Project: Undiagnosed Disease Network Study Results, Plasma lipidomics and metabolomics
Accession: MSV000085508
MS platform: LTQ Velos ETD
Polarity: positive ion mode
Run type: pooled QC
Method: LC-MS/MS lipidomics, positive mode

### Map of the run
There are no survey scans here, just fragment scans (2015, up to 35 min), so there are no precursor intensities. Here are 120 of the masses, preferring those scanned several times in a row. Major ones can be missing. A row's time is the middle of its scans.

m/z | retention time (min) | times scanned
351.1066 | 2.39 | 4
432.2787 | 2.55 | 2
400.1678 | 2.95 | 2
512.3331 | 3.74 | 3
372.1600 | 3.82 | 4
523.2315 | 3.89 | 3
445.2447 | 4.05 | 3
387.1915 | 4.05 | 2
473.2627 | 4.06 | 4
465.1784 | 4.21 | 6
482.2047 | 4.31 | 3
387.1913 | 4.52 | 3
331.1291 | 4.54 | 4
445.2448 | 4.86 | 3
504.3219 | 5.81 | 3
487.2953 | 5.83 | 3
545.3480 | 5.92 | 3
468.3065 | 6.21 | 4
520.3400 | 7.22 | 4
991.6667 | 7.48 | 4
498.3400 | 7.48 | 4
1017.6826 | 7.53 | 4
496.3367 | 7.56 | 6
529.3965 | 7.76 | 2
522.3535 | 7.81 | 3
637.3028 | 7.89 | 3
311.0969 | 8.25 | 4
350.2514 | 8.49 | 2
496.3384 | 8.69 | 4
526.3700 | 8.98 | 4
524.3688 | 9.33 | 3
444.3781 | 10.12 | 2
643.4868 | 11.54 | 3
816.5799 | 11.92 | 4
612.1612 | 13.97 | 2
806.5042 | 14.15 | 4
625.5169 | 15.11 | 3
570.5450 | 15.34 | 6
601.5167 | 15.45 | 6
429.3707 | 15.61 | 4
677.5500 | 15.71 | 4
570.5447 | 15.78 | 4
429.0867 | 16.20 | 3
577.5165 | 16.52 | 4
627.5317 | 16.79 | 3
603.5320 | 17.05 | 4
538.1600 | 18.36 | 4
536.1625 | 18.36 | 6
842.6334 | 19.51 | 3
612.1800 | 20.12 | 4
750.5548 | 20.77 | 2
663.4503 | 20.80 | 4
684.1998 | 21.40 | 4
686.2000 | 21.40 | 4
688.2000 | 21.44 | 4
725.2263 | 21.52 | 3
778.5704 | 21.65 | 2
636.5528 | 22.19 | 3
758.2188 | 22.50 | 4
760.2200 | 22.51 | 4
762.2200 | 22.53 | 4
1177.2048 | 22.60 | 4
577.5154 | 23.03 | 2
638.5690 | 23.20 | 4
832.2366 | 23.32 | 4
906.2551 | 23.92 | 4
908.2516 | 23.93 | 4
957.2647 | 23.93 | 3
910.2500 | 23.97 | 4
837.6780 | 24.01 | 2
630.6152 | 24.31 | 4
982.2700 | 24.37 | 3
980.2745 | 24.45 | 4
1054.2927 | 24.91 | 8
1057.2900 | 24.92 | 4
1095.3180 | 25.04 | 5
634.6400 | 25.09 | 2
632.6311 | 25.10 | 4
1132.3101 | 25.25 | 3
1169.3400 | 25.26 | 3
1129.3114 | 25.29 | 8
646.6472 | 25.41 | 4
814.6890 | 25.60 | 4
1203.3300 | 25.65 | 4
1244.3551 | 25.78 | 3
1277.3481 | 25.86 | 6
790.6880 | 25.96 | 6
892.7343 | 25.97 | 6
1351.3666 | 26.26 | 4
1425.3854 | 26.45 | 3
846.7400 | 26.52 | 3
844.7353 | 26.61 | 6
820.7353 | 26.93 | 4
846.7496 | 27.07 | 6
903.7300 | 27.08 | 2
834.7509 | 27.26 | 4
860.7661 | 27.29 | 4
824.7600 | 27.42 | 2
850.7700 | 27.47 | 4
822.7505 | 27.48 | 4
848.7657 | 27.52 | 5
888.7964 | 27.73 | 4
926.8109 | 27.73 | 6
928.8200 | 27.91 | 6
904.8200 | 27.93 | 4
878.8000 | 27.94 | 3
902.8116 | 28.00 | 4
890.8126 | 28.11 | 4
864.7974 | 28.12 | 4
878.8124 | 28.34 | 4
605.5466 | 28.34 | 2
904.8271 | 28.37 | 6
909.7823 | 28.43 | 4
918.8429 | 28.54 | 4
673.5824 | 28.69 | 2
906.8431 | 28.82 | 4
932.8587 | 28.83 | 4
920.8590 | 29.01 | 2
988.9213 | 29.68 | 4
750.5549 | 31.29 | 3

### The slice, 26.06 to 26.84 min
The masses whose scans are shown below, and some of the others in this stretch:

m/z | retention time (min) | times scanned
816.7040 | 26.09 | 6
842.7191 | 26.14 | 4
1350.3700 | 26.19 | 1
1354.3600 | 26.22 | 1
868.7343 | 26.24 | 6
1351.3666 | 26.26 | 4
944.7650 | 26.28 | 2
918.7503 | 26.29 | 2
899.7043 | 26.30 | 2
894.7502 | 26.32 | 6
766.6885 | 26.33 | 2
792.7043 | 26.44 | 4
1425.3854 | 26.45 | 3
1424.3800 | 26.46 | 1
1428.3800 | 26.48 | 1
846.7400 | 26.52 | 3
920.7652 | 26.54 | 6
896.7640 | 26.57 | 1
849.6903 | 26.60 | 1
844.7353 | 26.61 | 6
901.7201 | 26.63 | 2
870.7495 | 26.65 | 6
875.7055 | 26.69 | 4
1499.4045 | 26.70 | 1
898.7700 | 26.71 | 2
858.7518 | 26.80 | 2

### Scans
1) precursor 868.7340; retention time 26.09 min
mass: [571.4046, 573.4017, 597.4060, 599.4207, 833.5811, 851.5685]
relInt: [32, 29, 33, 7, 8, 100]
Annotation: The ion is C55H98NO6+. This scan alone may not settle the call. Much of the strong signal is not assigned to this ion.

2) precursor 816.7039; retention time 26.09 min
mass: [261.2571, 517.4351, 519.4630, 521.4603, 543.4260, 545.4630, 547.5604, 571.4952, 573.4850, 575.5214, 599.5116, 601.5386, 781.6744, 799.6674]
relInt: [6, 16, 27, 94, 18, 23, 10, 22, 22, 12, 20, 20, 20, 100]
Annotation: The ion is C51H94NO6+.

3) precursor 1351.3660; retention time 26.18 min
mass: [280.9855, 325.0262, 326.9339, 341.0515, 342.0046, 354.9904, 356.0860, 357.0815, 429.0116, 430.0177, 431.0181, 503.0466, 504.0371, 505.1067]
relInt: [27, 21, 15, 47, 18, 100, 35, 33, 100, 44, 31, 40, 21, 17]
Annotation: Likely siloxane background ion. This scan alone may not settle the call. Confidence 0.93.

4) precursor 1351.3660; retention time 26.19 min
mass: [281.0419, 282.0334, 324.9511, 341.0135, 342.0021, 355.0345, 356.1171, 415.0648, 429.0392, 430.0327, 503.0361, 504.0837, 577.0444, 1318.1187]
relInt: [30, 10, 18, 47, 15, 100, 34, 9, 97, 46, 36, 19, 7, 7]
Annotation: Likely siloxane background ion. This scan alone may not settle the call. Confidence 0.93.

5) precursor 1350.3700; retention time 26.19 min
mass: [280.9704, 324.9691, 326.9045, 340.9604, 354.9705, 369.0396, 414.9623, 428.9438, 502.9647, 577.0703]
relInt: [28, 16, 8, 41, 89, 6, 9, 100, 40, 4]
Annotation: Likely siloxane background ion. This scan alone may not settle the call. Confidence 0.91.

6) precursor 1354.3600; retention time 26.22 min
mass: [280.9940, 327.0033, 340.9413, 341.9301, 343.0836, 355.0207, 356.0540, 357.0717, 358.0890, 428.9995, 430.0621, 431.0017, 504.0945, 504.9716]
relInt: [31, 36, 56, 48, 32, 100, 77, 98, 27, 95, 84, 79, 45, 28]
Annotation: Likely siloxane background ion. This scan alone may not settle the call. Confidence 0.93.

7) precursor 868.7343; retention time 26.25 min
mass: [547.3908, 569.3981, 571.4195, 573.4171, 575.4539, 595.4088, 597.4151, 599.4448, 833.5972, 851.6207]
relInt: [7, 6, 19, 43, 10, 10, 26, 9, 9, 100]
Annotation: The ion is C55H98NO6+. This scan alone may not settle the call. Much of the strong signal is not assigned to this ion.

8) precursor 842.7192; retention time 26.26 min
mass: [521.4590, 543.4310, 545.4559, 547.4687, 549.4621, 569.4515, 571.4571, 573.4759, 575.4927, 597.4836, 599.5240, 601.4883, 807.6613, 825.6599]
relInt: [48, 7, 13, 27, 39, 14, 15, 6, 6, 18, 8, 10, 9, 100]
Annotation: Assigned ions: 599.5240 C36H71O6+, 597.4836 C39H65O4+, 547.4687 C35H63O4+, 545.4559 C35H61O4+. Best ion formula, uncertain: C53H96NO6+.

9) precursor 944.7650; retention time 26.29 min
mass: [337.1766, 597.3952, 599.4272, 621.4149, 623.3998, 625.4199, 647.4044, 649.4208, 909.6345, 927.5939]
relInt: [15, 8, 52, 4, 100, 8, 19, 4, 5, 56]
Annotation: Assigned ions: 621.4149 C39H57O6+, 599.4272 C37H59O6+. Best ion formula, uncertain: C61H102NO6+. Much of the strong signal is not assigned to this ion.

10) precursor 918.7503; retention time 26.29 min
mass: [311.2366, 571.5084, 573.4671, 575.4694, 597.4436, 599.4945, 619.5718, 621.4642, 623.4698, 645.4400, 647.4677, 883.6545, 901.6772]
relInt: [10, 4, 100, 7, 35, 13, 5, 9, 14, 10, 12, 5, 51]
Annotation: Likely formula C59H96O6 ([M+NH4]+, ion C59H100NO6+). This scan alone may not settle the call. Confidence 0.91.

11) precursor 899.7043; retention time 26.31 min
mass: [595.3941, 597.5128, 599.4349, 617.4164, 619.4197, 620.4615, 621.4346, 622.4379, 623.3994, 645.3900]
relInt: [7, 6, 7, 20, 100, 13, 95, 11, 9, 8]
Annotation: Best ion formula, uncertain: C57H96NaO6+. Another ion of the same compound would help confirm this.

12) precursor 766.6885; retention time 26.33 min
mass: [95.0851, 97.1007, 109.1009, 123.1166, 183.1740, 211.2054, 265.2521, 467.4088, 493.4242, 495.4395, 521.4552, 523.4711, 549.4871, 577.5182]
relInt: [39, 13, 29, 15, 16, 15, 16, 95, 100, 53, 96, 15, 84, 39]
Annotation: Peaks explained: 549.4871 C35H65O4+, 521.4552 C33H61O4+, 495.4395 C31H59O4+, 493.4242 C31H57O4+, 467.4088 C29H55O4+, 95.0851 C7H11+. [M+NH4]+ of TG 44:1, C47H88O6 (rule-based lipid annotation). Sum composition; the individual chains are not resolved.

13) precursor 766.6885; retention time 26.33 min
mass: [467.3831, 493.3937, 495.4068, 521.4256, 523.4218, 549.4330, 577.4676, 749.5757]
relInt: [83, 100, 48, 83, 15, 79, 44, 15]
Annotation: The ion is C47H92NO6+. This scan alone may not settle the call. Much of the strong signal is not assigned to this ion.

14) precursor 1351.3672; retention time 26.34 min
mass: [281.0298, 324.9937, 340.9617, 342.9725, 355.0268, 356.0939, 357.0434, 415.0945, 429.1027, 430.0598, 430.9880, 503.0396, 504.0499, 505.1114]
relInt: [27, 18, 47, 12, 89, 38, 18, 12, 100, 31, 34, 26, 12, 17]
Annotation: Likely siloxane background ion. This scan alone may not settle the call. Confidence 0.93.

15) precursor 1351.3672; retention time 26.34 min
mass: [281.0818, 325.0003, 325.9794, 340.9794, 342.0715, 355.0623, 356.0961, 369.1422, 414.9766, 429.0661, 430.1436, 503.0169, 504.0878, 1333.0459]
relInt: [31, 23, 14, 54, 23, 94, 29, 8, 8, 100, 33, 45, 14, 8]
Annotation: Likely siloxane background ion. This scan alone may not settle the call. Confidence 0.93.

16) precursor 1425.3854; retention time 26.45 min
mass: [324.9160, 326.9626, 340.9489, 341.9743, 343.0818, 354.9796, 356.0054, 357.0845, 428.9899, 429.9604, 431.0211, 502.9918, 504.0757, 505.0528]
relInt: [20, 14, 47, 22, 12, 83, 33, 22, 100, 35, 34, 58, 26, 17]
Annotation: Likely siloxane background ion. This scan alone may not settle the call. Confidence 0.93.

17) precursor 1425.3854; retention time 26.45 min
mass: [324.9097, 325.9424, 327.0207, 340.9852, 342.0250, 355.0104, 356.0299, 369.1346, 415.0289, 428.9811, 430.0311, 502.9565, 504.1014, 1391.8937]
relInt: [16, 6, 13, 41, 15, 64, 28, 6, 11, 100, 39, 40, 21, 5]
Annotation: Likely siloxane background ion. This scan alone may not settle the call. Confidence 0.93.

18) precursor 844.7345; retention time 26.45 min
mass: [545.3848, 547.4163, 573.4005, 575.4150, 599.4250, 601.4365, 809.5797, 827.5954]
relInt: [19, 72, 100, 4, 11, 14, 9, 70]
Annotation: Best ion formula, uncertain: C53H98NO6+. Much of the strong signal is not assigned to this ion.

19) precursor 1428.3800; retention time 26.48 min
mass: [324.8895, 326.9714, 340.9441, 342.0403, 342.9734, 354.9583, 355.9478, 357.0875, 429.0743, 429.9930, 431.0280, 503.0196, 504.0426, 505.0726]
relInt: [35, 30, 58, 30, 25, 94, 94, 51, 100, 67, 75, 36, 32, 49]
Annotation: Likely siloxane background ion. This scan alone may not settle the call. Confidence 0.93.

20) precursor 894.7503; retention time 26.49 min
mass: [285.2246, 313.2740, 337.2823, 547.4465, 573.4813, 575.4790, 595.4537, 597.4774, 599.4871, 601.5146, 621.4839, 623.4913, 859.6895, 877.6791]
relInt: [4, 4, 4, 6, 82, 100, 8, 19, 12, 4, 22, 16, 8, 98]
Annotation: Assigned product ions: 621.4839 C41H65O4+, 601.5146 C39H69O4+, 575.4790 C40H63O2+, 313.2740 C19H37O3+. Best ion formula, uncertain: C57H100NO6+.

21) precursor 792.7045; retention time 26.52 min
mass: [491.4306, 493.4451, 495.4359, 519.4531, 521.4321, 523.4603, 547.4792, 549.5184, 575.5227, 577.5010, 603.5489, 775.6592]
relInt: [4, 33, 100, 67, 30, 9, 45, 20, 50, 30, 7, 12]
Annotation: Assigned ions: 575.5227 C34H71O6+, 491.4306 C28H59O6+. The ion is C49H94NO6+.

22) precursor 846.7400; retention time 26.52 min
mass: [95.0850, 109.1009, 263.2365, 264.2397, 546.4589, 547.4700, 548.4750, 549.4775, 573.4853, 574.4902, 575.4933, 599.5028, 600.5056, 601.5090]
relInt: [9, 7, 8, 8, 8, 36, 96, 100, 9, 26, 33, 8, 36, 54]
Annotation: Best ion formula, uncertain: C53H98NO6+. The selected precursor is its M+2 isotope peak.

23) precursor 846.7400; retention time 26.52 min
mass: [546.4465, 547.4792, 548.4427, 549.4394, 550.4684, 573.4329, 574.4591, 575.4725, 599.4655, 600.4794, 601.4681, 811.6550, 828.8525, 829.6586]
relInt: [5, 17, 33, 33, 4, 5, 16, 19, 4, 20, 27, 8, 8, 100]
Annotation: Best ion formula, uncertain: C53H98NO6+. The selected precursor is its M+2 isotope peak.

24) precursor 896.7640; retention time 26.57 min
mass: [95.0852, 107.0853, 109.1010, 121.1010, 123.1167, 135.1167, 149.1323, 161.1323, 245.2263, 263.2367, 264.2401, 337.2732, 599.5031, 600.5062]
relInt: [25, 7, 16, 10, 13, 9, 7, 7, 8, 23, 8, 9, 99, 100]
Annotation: Fragments: 599.5031 C39H67O4+, 263.2367 C18H31O+, 123.1167 C9H15+, 121.1010 C9H13+, 109.1010 C8H13+, 95.0852 C7H11+. Lipid: TG 54:6 (C57H98O6, [M+NH4]+). Only the total of carbons and double bonds is known.

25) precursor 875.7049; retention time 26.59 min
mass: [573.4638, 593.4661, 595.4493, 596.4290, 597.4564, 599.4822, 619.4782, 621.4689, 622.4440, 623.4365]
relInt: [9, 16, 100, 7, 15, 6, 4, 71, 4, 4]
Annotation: The ion is C55H96NaO6+. This scan alone may not settle the call.

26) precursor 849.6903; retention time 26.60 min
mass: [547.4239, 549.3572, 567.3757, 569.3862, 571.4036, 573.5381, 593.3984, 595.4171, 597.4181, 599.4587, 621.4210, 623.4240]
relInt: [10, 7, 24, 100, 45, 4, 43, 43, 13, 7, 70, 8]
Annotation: The ion is C53H94NaO6+. This scan alone may not settle the call.

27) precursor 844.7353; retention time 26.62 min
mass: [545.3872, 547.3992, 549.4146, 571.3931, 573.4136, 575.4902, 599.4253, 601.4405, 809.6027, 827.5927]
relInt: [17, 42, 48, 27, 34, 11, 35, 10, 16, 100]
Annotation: Peaks explained: 549.4146 C33H57O6+, 547.3992 C33H55O6+. Best ion formula, uncertain: C53H98NO6+. Much of the strong signal is not assigned to this ion.

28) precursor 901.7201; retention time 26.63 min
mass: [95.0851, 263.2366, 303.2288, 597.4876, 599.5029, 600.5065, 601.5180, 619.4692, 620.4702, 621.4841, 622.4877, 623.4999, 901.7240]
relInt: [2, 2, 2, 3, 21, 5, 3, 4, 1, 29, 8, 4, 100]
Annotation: Appears at about the same time as scan 24, and the two masses fit one molecule, C57H98O6, as [M+NH4]+ there and [M+Na]+ here. So this ion is probably C57H98NaO6+.

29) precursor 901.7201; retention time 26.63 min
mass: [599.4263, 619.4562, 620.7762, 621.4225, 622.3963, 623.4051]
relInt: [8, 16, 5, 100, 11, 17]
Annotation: Elutes with scan 24, and together they fit one molecule, C57H98O6, as [M+NH4]+ there and [M+Na]+ here. The ion is then C57H98NaO6+.

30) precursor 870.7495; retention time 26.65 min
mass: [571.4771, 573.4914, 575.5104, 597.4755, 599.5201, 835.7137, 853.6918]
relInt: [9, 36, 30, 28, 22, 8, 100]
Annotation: Assigned product ions: 835.7137 C55H95O5+, 599.5201 C36H71O6+. The ion is C55H100NO6+.

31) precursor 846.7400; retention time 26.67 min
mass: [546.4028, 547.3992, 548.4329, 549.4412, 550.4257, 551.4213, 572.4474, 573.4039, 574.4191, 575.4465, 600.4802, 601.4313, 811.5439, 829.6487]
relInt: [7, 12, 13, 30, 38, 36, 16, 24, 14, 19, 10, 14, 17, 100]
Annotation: Best ion formula, uncertain: C53H98NO6+. The selected precursor is its M+2 isotope peak.

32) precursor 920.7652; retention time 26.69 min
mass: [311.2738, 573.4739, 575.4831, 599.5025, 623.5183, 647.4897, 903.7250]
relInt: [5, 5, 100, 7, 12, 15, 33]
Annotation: Assigned ions: 599.5025 C39H67O4+, 575.4831 C40H63O2+, 311.2738 C23H35+. Best ion formula, uncertain: C59H102NO6+.

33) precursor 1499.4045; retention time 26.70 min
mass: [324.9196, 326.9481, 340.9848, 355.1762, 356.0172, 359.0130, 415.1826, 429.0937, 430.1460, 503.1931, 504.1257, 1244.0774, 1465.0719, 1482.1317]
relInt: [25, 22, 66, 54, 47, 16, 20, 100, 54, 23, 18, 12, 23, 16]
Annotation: Likely siloxane background ion. This scan alone may not settle the call. Confidence 0.93.

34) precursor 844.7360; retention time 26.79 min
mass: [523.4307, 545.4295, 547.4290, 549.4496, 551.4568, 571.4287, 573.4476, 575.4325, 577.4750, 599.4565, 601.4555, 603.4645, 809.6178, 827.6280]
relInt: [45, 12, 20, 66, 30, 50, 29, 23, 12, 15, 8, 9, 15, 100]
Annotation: Assigned ions: 573.4476 C36H61O5+, 549.4496 C34H61O5+. Best ion formula, uncertain: C53H98NO6+. Much of the strong signal is not assigned to this ion.

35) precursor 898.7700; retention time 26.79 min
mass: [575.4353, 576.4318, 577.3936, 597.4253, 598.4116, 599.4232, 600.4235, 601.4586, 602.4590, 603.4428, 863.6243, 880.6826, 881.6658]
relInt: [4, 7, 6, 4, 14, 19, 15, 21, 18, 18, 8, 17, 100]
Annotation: Best ion formula, uncertain: C57H102NO6+. The selected precursor is its M+2 isotope peak.

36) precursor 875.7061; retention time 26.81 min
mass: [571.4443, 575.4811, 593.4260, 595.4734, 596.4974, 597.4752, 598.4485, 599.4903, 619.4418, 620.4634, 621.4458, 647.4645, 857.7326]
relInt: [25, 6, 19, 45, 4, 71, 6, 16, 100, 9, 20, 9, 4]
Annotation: The ion is C55H96NaO6+. This scan alone may not settle the call.

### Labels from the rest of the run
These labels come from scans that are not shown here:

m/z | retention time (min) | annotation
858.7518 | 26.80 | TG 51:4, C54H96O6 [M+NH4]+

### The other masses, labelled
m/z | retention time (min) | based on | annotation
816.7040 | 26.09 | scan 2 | probably C51H94NO6+
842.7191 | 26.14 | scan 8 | tentatively C53H96NO6+
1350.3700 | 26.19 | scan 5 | probably a siloxane background ion
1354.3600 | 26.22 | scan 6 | probably a siloxane background ion
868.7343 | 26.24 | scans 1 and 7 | probably C55H98NO6+ (the spectrum may be mixed)
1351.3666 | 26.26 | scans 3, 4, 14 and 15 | probably a siloxane background ion
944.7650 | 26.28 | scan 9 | tentatively C61H102NO6+ (the spectrum may be mixed)
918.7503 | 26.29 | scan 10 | probably C59H96O6 [M+NH4]+
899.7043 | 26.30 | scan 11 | tentatively C57H96NaO6+
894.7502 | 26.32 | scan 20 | tentatively C57H100NO6+
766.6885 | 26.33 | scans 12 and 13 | TG 44:1, C47H88O6 [M+NH4]+
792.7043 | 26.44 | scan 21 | probably C49H94NO6+
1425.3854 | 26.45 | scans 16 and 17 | probably a siloxane background ion
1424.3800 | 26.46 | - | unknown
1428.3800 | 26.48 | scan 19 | probably a siloxane background ion
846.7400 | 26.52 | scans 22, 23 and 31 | perhaps an isotope peak of C53H98NO6+
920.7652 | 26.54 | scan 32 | tentatively C59H102NO6+
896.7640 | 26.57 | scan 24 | TG 54:6, C57H98O6 [M+NH4]+
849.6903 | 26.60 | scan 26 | probably C53H94NaO6+
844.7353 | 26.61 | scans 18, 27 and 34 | tentatively C53H98NO6+ (the spectrum may be mixed)
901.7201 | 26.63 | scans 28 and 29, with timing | probably [M+Na]+ of the molecule that gives 896.7640 (TG 54:6)
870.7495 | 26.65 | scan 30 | probably C55H100NO6+
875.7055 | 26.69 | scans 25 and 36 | probably C55H96NaO6+
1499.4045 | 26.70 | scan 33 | probably a siloxane background ion
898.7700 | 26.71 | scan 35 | perhaps an isotope peak of C57H102NO6+

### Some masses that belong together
- At 26.57 min, 2 masses probably come from one molecule, TG 54:6 (C57H98O6): 896.7640 [M+NH4]+ and 901.7201 [M+Na]+.